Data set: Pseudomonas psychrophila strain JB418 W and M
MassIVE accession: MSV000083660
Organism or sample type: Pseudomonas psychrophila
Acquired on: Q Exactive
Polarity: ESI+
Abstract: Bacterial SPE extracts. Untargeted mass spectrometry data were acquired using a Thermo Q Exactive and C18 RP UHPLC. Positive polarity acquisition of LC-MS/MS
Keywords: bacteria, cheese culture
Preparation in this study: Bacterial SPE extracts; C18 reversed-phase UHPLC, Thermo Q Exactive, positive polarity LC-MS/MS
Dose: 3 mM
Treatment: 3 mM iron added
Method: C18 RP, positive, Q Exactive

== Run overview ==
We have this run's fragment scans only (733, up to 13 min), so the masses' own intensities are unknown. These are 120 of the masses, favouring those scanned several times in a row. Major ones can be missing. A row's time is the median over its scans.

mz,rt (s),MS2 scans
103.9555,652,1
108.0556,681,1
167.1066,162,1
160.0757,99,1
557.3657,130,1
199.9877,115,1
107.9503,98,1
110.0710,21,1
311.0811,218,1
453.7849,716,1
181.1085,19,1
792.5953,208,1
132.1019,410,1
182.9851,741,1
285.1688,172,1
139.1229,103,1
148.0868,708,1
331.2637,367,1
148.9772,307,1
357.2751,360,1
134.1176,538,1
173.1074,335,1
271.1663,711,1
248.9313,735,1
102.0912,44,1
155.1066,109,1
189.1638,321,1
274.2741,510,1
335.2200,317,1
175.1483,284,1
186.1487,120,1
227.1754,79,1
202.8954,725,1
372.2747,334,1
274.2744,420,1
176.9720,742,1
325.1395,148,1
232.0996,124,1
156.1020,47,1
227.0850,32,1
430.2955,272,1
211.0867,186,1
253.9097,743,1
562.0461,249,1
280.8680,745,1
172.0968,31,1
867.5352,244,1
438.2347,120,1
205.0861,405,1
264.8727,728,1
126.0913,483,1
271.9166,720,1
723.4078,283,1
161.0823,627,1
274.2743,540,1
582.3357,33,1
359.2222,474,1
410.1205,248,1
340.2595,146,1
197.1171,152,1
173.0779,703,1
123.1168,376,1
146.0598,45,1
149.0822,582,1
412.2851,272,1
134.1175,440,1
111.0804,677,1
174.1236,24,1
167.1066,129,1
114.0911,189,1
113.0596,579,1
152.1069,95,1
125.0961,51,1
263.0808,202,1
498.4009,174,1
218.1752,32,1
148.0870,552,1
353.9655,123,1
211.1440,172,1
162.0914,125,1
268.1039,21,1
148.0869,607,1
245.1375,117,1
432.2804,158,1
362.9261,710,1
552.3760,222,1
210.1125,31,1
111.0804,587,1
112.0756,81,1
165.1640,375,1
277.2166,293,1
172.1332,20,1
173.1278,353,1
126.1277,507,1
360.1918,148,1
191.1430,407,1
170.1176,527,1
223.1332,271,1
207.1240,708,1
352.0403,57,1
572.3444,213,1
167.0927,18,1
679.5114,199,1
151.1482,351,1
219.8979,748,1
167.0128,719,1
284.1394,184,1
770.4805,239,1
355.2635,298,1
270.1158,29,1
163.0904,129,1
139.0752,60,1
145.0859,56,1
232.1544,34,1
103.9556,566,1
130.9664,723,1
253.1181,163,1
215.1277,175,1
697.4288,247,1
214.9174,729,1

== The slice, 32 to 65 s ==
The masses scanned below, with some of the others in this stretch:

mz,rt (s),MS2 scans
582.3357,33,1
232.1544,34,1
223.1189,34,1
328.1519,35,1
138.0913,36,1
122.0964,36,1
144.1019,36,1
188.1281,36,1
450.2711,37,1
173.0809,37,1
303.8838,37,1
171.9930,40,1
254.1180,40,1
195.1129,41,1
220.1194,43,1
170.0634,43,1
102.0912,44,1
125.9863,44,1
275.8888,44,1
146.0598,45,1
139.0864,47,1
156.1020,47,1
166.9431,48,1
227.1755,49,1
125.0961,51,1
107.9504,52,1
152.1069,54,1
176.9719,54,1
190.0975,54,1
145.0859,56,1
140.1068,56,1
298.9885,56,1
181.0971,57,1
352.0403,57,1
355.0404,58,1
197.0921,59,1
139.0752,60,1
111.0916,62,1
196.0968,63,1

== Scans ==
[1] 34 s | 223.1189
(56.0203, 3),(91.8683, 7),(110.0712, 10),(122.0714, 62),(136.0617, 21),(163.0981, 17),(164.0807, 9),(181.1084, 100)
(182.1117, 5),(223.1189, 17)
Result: Ion C10H15N4O2+, likely [M+H]+ of C10H14N4O2; structure open.
Possible structures for C10H14N4O2 [M+H]+ (probability):
- 0.16 N-[(4-acetamido-2-methylpyrimidin-5-yl)methyl]acetamide, CC(=O)NCc1cnc(C)nc1NC(C)=O
- 0.84 none of these
Annotated peaks:
- 223.1189 C10H15N4O2+ precursor
- 181.1084 C8H13N4O+ (loss of C2H2O)
- 163.0981 C8H11N4+ (loss of C2H4O2)
- 122.0714 C6H8N3+ (loss of C4H7NO2)
- 110.0712 C5H8N3+ (loss of C5H7NO2)

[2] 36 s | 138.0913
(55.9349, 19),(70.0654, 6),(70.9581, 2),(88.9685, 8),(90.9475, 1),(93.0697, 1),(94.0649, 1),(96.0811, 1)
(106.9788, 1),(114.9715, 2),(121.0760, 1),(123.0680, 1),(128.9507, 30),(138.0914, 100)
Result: Likely inorganic or metal-containing ion.

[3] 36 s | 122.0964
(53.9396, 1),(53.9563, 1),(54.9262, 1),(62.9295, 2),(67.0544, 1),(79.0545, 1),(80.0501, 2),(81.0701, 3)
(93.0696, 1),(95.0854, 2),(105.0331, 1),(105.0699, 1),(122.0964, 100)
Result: The ion is C8H12N+.
Annotated peaks:
- 122.0964 C8H12N+ precursor
- 105.0699 C8H9+ (loss of NH3)
- 95.0854 C7H11+ (loss of HCN)
- 93.0696 C7H9+ (loss of CH3N)
- 81.0701 C6H9+ (loss of C2H3N)
- 80.0501 C5H6N+ (loss of C3H6)
- 79.0545 C6H7+ (loss of C2H5N)
- 67.0544 C5H7+ (loss of C3H5N)

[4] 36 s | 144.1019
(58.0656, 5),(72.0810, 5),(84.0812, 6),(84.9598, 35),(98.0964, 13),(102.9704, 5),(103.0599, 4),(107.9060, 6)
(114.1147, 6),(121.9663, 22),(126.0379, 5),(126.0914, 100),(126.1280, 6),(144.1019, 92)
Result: The ion is C7H14NO2+.
Annotated peaks:
- 144.1019 C7H14NO2+ precursor
- 126.0914 C7H12NO+ (loss of H2O)
- 98.0964 C6H12N+ (loss of CH2O2)
- 84.0812 C5H10N+ (loss of C2H4O2)
- 72.0810 C4H10N+ (loss of C3H4O2)
- 58.0656 C3H8N+ (loss of C4H6O2)

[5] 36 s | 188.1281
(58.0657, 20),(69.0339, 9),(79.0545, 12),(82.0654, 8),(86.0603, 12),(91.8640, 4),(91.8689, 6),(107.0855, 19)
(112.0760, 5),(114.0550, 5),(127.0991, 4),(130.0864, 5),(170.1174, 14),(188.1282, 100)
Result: The ion is C9H18NO3+.
Annotated peaks:
- 188.1282 C9H18NO3+ precursor
- 170.1174 C9H16NO2+ (loss of H2O)
- 130.0864 C6H12NO2+ (loss of C3H6O)
- 114.0550 C5H8NO2+ (loss of C4H10O)
- 112.0760 C6H10NO+ (loss of C3H8O2)
- 107.0855 C8H11+
- 86.0603 C4H8NO+ (loss of C5H10O2)
- 82.0654 C5H8N+ (loss of C4H10O3)
- 79.0545 C6H7+
- 69.0339 C4H5O+ (loss of C5H13NO2)
- 58.0657 C3H8N+ (loss of C6H10O3)

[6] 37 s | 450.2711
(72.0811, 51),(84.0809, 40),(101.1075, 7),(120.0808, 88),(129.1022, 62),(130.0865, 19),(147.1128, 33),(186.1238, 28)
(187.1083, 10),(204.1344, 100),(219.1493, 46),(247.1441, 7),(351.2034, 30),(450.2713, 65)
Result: Ion C22H36N5O5+, likely [M+H]+ of C22H35N5O5; structure open.
Possible structures for C22H35N5O5 [M+H]+ (probability):
- 0.22 CC(C)C(N)C(=O)NC(Cc1ccccc1)C(=O)NCC(=O)NC(CCCCN)C(=O)O (in silico)
- 0.78 none of these
Annotated peaks:
- 450.2713 C22H36N5O5+ precursor
- 351.2034 C17H27N4O4+ (loss of C5H9NO)
- 247.1441 C14H19N2O2+
- 219.1493 C13H19N2O+
- 204.1344 C8H18N3O3+
- 187.1083 C8H15N2O3+
- 186.1238 C8H16N3O2+
- 147.1128 C6H15N2O2+
- 130.0865 C6H12NO2+
- 129.1022 C6H13N2O+
- 120.0808 C8H10N+
- 101.1075 C5H13N2+
- 84.0809 C5H10N+
- 72.0811 C4H10N+

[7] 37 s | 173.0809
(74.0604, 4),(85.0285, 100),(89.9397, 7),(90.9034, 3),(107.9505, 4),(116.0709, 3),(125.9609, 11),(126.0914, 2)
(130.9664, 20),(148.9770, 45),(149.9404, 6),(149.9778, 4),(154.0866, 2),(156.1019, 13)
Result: Tentative composition C8H13O4+. May be an in-source fragment.
Annotated peaks:
- 85.0285 C4H5O2+ (loss of C4H8O2)

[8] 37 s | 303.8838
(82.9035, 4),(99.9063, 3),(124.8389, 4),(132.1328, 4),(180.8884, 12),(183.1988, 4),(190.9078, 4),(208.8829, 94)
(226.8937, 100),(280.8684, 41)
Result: Likely inorganic or metal-containing ion.

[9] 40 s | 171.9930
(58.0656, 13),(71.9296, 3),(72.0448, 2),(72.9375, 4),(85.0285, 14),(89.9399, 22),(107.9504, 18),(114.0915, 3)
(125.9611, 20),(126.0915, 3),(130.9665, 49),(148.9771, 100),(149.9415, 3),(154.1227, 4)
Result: Likely inorganic or metal-containing ion.

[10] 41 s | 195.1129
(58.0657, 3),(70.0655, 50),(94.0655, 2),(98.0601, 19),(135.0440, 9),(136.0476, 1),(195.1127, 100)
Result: [M+H]+ of C10H14N2O2; a weak lead is O=C1C2CCCN2C(=O)C2CCCN12 or something close to it.
Annotated peaks:
- 195.1127 C10H15N2O2+ precursor
- 135.0440 C8H7O2+ (loss of C2H8N2)
- 98.0601 C5H8NO+ (loss of C5H7NO)
- 70.0655 C4H8N+ (loss of C6H7NO2)
- 58.0657 C3H8N+ (loss of C7H7NO2)

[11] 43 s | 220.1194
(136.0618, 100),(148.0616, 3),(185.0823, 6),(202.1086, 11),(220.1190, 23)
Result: Zeatin, CC(=CCNc1nc[nH]c2ncnc1-2)CO; C10H13N5O, [M+H]+. No standard was run. Class: Imidazopyrimidines.
Possible structures for C10H13N5O [M+H]+ (probability):
- 0.93 Zeatin, CC(=CCNc1nc[nH]c2ncnc1-2)CO
- 0.07 none of these
Annotated peaks:
- 220.1190 C10H14N5O+ precursor
- 202.1086 C10H12N5+ (loss of H2O)
- 185.0823 C10H9N4+ (loss of H2O + NH3)
- 136.0618 C5H6N5+ protonated adenine

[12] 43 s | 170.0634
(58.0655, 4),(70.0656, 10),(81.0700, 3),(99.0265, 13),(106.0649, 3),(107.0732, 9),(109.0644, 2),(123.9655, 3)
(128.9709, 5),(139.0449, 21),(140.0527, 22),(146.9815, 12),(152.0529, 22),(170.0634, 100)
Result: The ion is C8H12NOS+.
Annotated peaks:
- 170.0634 C8H12NOS+ precursor
- 152.0529 C8H10NS+ (loss of H2O)
- 140.0527 C7H10NS+ (loss of CH2O)
- 139.0449 C7H9NS+•
- 109.0644 C7H9O+ (loss of CH3NS)
- 107.0732 C7H9N+•
- 106.0649 C7H8N+ (loss of CH4OS)
- 99.0265 C5H7S+ (loss of C3H5NO)
- 81.0700 C6H9+ (loss of C2H3NOS)
- 70.0656 C4H8N+ (loss of C4H4OS)
- 58.0655 C3H8N+ (loss of C5H4OS)

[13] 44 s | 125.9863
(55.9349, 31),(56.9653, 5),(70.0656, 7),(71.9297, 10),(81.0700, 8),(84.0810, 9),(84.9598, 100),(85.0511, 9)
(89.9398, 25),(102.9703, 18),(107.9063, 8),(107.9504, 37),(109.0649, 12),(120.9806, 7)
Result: Likely inorganic or metal-containing ion.

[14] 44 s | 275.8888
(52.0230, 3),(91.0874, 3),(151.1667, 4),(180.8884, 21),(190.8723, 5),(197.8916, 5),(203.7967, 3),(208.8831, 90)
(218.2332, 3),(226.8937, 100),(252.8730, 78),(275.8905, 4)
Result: Likely inorganic or metal-containing ion.

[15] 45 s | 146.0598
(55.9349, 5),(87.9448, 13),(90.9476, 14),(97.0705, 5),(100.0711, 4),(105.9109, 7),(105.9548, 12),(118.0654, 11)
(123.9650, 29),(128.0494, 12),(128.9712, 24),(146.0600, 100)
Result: Tentative composition C9H8NO+. A better scan would help confirm this.

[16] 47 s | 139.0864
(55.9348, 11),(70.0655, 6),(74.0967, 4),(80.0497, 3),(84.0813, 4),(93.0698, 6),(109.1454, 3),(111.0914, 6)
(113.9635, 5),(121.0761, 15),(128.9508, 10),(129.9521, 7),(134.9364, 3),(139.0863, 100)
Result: Ion C7H11N2O+, likely [M+H]+ of C7H10N2O; structure open.

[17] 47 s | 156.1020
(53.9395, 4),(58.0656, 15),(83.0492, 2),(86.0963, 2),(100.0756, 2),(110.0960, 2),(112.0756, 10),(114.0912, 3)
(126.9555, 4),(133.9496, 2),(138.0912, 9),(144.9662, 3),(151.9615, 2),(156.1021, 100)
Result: The ion is C8H14NO2+.
Annotated peaks:
- 156.1021 C8H14NO2+ precursor
- 138.0912 C8H12NO+ (loss of H2O)
- 114.0912 C6H12NO+ (loss of C2H2O)
- 112.0756 C6H10NO+ (loss of C2H4O)
- 110.0960 C7H12N+ (loss of CH2O2)
- 100.0756 C5H10NO+ (loss of C3H4O)
- 86.0963 C5H12N+ (loss of C3H2O2)
- 83.0492 C5H7O+ (loss of C3H7NO)
- 58.0656 C3H8N+ (loss of C5H6O2)

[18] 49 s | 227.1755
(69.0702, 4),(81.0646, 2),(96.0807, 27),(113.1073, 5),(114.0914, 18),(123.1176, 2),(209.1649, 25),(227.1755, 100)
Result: The ion is C12H23N2O2+.
Annotated peaks:
- 227.1755 C12H23N2O2+ precursor
- 209.1649 C12H21N2O+ (loss of H2O)
- 123.1176 C9H15+ (loss of C3H8N2O2)
- 114.0914 C6H12NO+ (loss of C6H11NO)
- 113.1073 C6H13N2+ (loss of C6H10O2)
- 96.0807 C6H10N+ (loss of C6H13NO2)
- 69.0702 C5H9+ (loss of C7H14N2O2)

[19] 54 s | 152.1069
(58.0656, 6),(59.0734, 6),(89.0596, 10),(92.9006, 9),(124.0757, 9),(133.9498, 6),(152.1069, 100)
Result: Ion C9H14NO+, likely [M+H]+ of C9H13NO; structure open.

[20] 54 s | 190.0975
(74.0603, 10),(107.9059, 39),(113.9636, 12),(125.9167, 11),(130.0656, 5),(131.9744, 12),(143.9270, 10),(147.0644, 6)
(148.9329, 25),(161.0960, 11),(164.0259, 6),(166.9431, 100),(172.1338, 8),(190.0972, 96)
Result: By mass alone: 130.0656 C9H8N+.

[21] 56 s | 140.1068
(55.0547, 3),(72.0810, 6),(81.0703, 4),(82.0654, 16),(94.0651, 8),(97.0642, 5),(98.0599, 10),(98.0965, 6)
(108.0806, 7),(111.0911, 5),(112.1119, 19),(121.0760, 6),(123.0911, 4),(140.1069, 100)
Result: The ion is C8H14NO+.
Annotated peaks:
- 140.1069 C8H14NO+ precursor
- 112.1119 C7H14N+ (loss of CO)
- 108.0806 C7H10N+ (loss of CH4O)
- 98.0965 C6H12N+ (loss of C2H2O)
- 98.0599 C5H8NO+ (loss of C3H6)
- 97.0642 C6H9O+ (loss of C2H5N)
- 94.0651 C6H8N+ (loss of C2H6O)
- 82.0654 C5H8N+ (loss of C3H6O)
- 81.0703 C6H9+ (loss of C2H5NO)
- 72.0810 C4H10N+ (loss of C4H4O)
- 55.0547 C4H7+ (loss of C4H7NO)

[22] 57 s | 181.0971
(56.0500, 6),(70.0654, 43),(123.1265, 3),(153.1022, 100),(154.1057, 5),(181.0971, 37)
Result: The ion is C9H13N2O2+.
Annotated peaks:
- 181.0971 C9H13N2O2+ precursor
- 153.1022 C8H13N2O+ (loss of CO)
- 70.0654 C4H8N+ (loss of C5H5NO2)
- 56.0500 C3H6N+ (loss of C6H7NO2)

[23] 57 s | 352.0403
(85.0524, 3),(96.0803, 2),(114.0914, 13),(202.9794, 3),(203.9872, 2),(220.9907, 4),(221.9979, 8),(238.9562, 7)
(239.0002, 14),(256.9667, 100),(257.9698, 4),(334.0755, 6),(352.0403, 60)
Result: By mass alone: 114.0914 C6H12NO+. Candidate ion formulas, none certain: C16H15ClNO4S+, score 0.11.

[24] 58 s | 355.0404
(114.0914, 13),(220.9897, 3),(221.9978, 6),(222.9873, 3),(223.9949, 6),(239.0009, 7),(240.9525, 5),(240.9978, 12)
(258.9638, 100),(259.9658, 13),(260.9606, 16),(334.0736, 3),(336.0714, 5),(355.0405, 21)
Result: By mass alone: 114.0914 C6H12NO+. Candidate ion formulas, none certain: C10H13N4NaO7P+, score 0.17.

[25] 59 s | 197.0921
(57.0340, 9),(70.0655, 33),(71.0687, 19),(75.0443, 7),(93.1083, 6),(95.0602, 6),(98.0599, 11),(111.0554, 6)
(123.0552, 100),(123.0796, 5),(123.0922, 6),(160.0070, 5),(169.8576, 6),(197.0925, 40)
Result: Tentative composition C9H13N2O3+.
Annotated peaks:
- 197.0925 C9H13N2O3+ precursor
- 123.0922 C7H11N2+ (loss of C2H2O3)
- 123.0796 C8H11O+ (loss of CH2N2O2)
- 123.0552 C6H7N2O+ (loss of C3H6O2)
- 111.0554 C5H7N2O+ (loss of C4H6O2)
- 98.0599 C5H8NO+ (loss of C4H5NO2)
- 95.0602 C5H7N2+ (loss of C4H6O3)
- 75.0443 C3H7O2+ (loss of C6H6N2O)
- 70.0655 C4H8N+ (loss of C5H5NO3)
- 57.0340 C3H5O+ (loss of C6H8N2O2)

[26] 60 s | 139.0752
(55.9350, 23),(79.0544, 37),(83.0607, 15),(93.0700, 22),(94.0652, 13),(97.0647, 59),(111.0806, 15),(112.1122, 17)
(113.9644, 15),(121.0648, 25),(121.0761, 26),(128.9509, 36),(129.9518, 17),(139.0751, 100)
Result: Mass differences fit H2O to 121.0648, C2H2O to 97.0647, CH2O2 to 93.0700, C2H4O2 to 79.0544. By mass alone: 121.0648 C8H9O+, 111.0806 C7H11O+, 97.0647 C6H9O+, 94.0652 C6H8N+, 93.0700 C7H9+, 83.0607 C4H7N2+, 79.0544 C6H7+.

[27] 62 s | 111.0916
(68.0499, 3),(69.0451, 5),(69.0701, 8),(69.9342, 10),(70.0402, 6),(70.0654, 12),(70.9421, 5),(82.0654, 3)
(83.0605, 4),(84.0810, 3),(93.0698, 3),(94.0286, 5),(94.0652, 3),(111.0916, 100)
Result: The ion is C6H11N2+.
Annotated peaks:
- 111.0916 C6H11N2+ precursor
- 94.0652 C6H8N+ (loss of NH3)
- 84.0810 C5H10N+ (loss of HCN)
- 83.0605 C4H7N2+ (loss of C2H4)
- 82.0654 C5H8N+ (loss of CH3N)
- 70.0654 C4H8N+ (loss of C2H3N)
- 69.0701 C5H9+ (loss of CH2N2)
- 69.0451 C3H5N2+ (loss of C3H6)
- 68.0499 C4H6N+ (loss of C2H5N)

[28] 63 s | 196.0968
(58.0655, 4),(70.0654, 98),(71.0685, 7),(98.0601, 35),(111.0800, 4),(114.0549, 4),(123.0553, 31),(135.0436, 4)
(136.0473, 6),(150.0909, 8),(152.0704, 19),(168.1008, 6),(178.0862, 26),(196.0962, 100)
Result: The ion is C10H14NO3+.
Possible structures for C10H13NO3 [M+H]+ (probability):
- 0.19 CN(C)C=CC(O)=C1C(=O)CCC1=O
- 0.12 1-pent-4-ynoylpyrrolidine-2-carboxylic acid, C#CCCC(=O)N1CCCC1C(=O)O
- 0.06 8a-hydroxy-4,7-dimethyl-2,3-dihydro-1,4-benzoxazin-6-one, CC1=CC2(O)OCCN(C)C2=CC1=O
- 0.63 none of these
Annotated peaks:
- 196.0962 C10H14NO3+ precursor
- 178.0862 C10H12NO2+ (loss of H2O)
- 152.0704 C8H10NO2+ (loss of C2H4O)
- 150.0909 C9H12NO+ (loss of CH2O2)
- 111.0800 C7H11O+ (loss of C3H3NO2)
- 98.0601 C5H8NO+ (loss of C5H6O2)
- 70.0654 C4H8N+ (loss of C6H6O3)

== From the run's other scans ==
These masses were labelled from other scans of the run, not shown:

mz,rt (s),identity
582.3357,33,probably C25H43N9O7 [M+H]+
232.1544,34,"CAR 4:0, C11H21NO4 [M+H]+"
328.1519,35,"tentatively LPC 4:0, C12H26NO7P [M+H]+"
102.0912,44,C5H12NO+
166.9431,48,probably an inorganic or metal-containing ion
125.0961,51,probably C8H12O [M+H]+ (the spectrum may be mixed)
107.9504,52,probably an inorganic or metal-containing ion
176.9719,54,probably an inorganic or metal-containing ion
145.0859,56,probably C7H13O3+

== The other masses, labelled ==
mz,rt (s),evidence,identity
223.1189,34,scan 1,probably C10H14N4O2 [M+H]+
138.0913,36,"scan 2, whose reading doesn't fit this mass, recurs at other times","no label (perhaps background, or a peak's tail)"
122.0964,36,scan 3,C8H12N+
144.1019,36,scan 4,C7H14NO2+
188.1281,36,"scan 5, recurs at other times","C9H18NO3+ (perhaps background, or a peak's tail)"
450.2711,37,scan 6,probably C22H35N5O5 [M+H]+
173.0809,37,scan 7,tentatively C8H13O4+
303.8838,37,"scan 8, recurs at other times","probably an inorganic or metal-containing ion (perhaps background, or a peak's tail)"
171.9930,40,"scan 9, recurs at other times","probably an inorganic or metal-containing ion (perhaps background, or a peak's tail)"
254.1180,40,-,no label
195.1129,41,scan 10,"tentatively O=C1C2CCCN2C(=O)C2CCCN12 or an isomer, C10H14N2O2 [M+H]+"
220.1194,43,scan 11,"Zeatin, C10H13N5O [M+H]+"
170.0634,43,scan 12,C8H12NOS+
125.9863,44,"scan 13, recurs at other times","probably an inorganic or metal-containing ion (perhaps background, or a peak's tail)"
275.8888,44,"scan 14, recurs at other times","probably an inorganic or metal-containing ion (perhaps background, or a peak's tail)"
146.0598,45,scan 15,tentatively C9H8NO+
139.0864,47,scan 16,probably C7H10N2O [M+H]+
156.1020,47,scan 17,C8H14NO2+
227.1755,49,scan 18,C12H23N2O2+
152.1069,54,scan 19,probably C9H13NO [M+H]+
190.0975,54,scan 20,no label
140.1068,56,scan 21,C8H14NO+
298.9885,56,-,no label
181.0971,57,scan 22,C9H13N2O2+
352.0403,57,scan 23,no label
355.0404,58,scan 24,no label
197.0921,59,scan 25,tentatively C9H13N2O3+
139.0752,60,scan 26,no label
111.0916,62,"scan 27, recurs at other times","C6H11N2+ (perhaps background, or a peak's tail)"
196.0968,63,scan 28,C10H14NO3+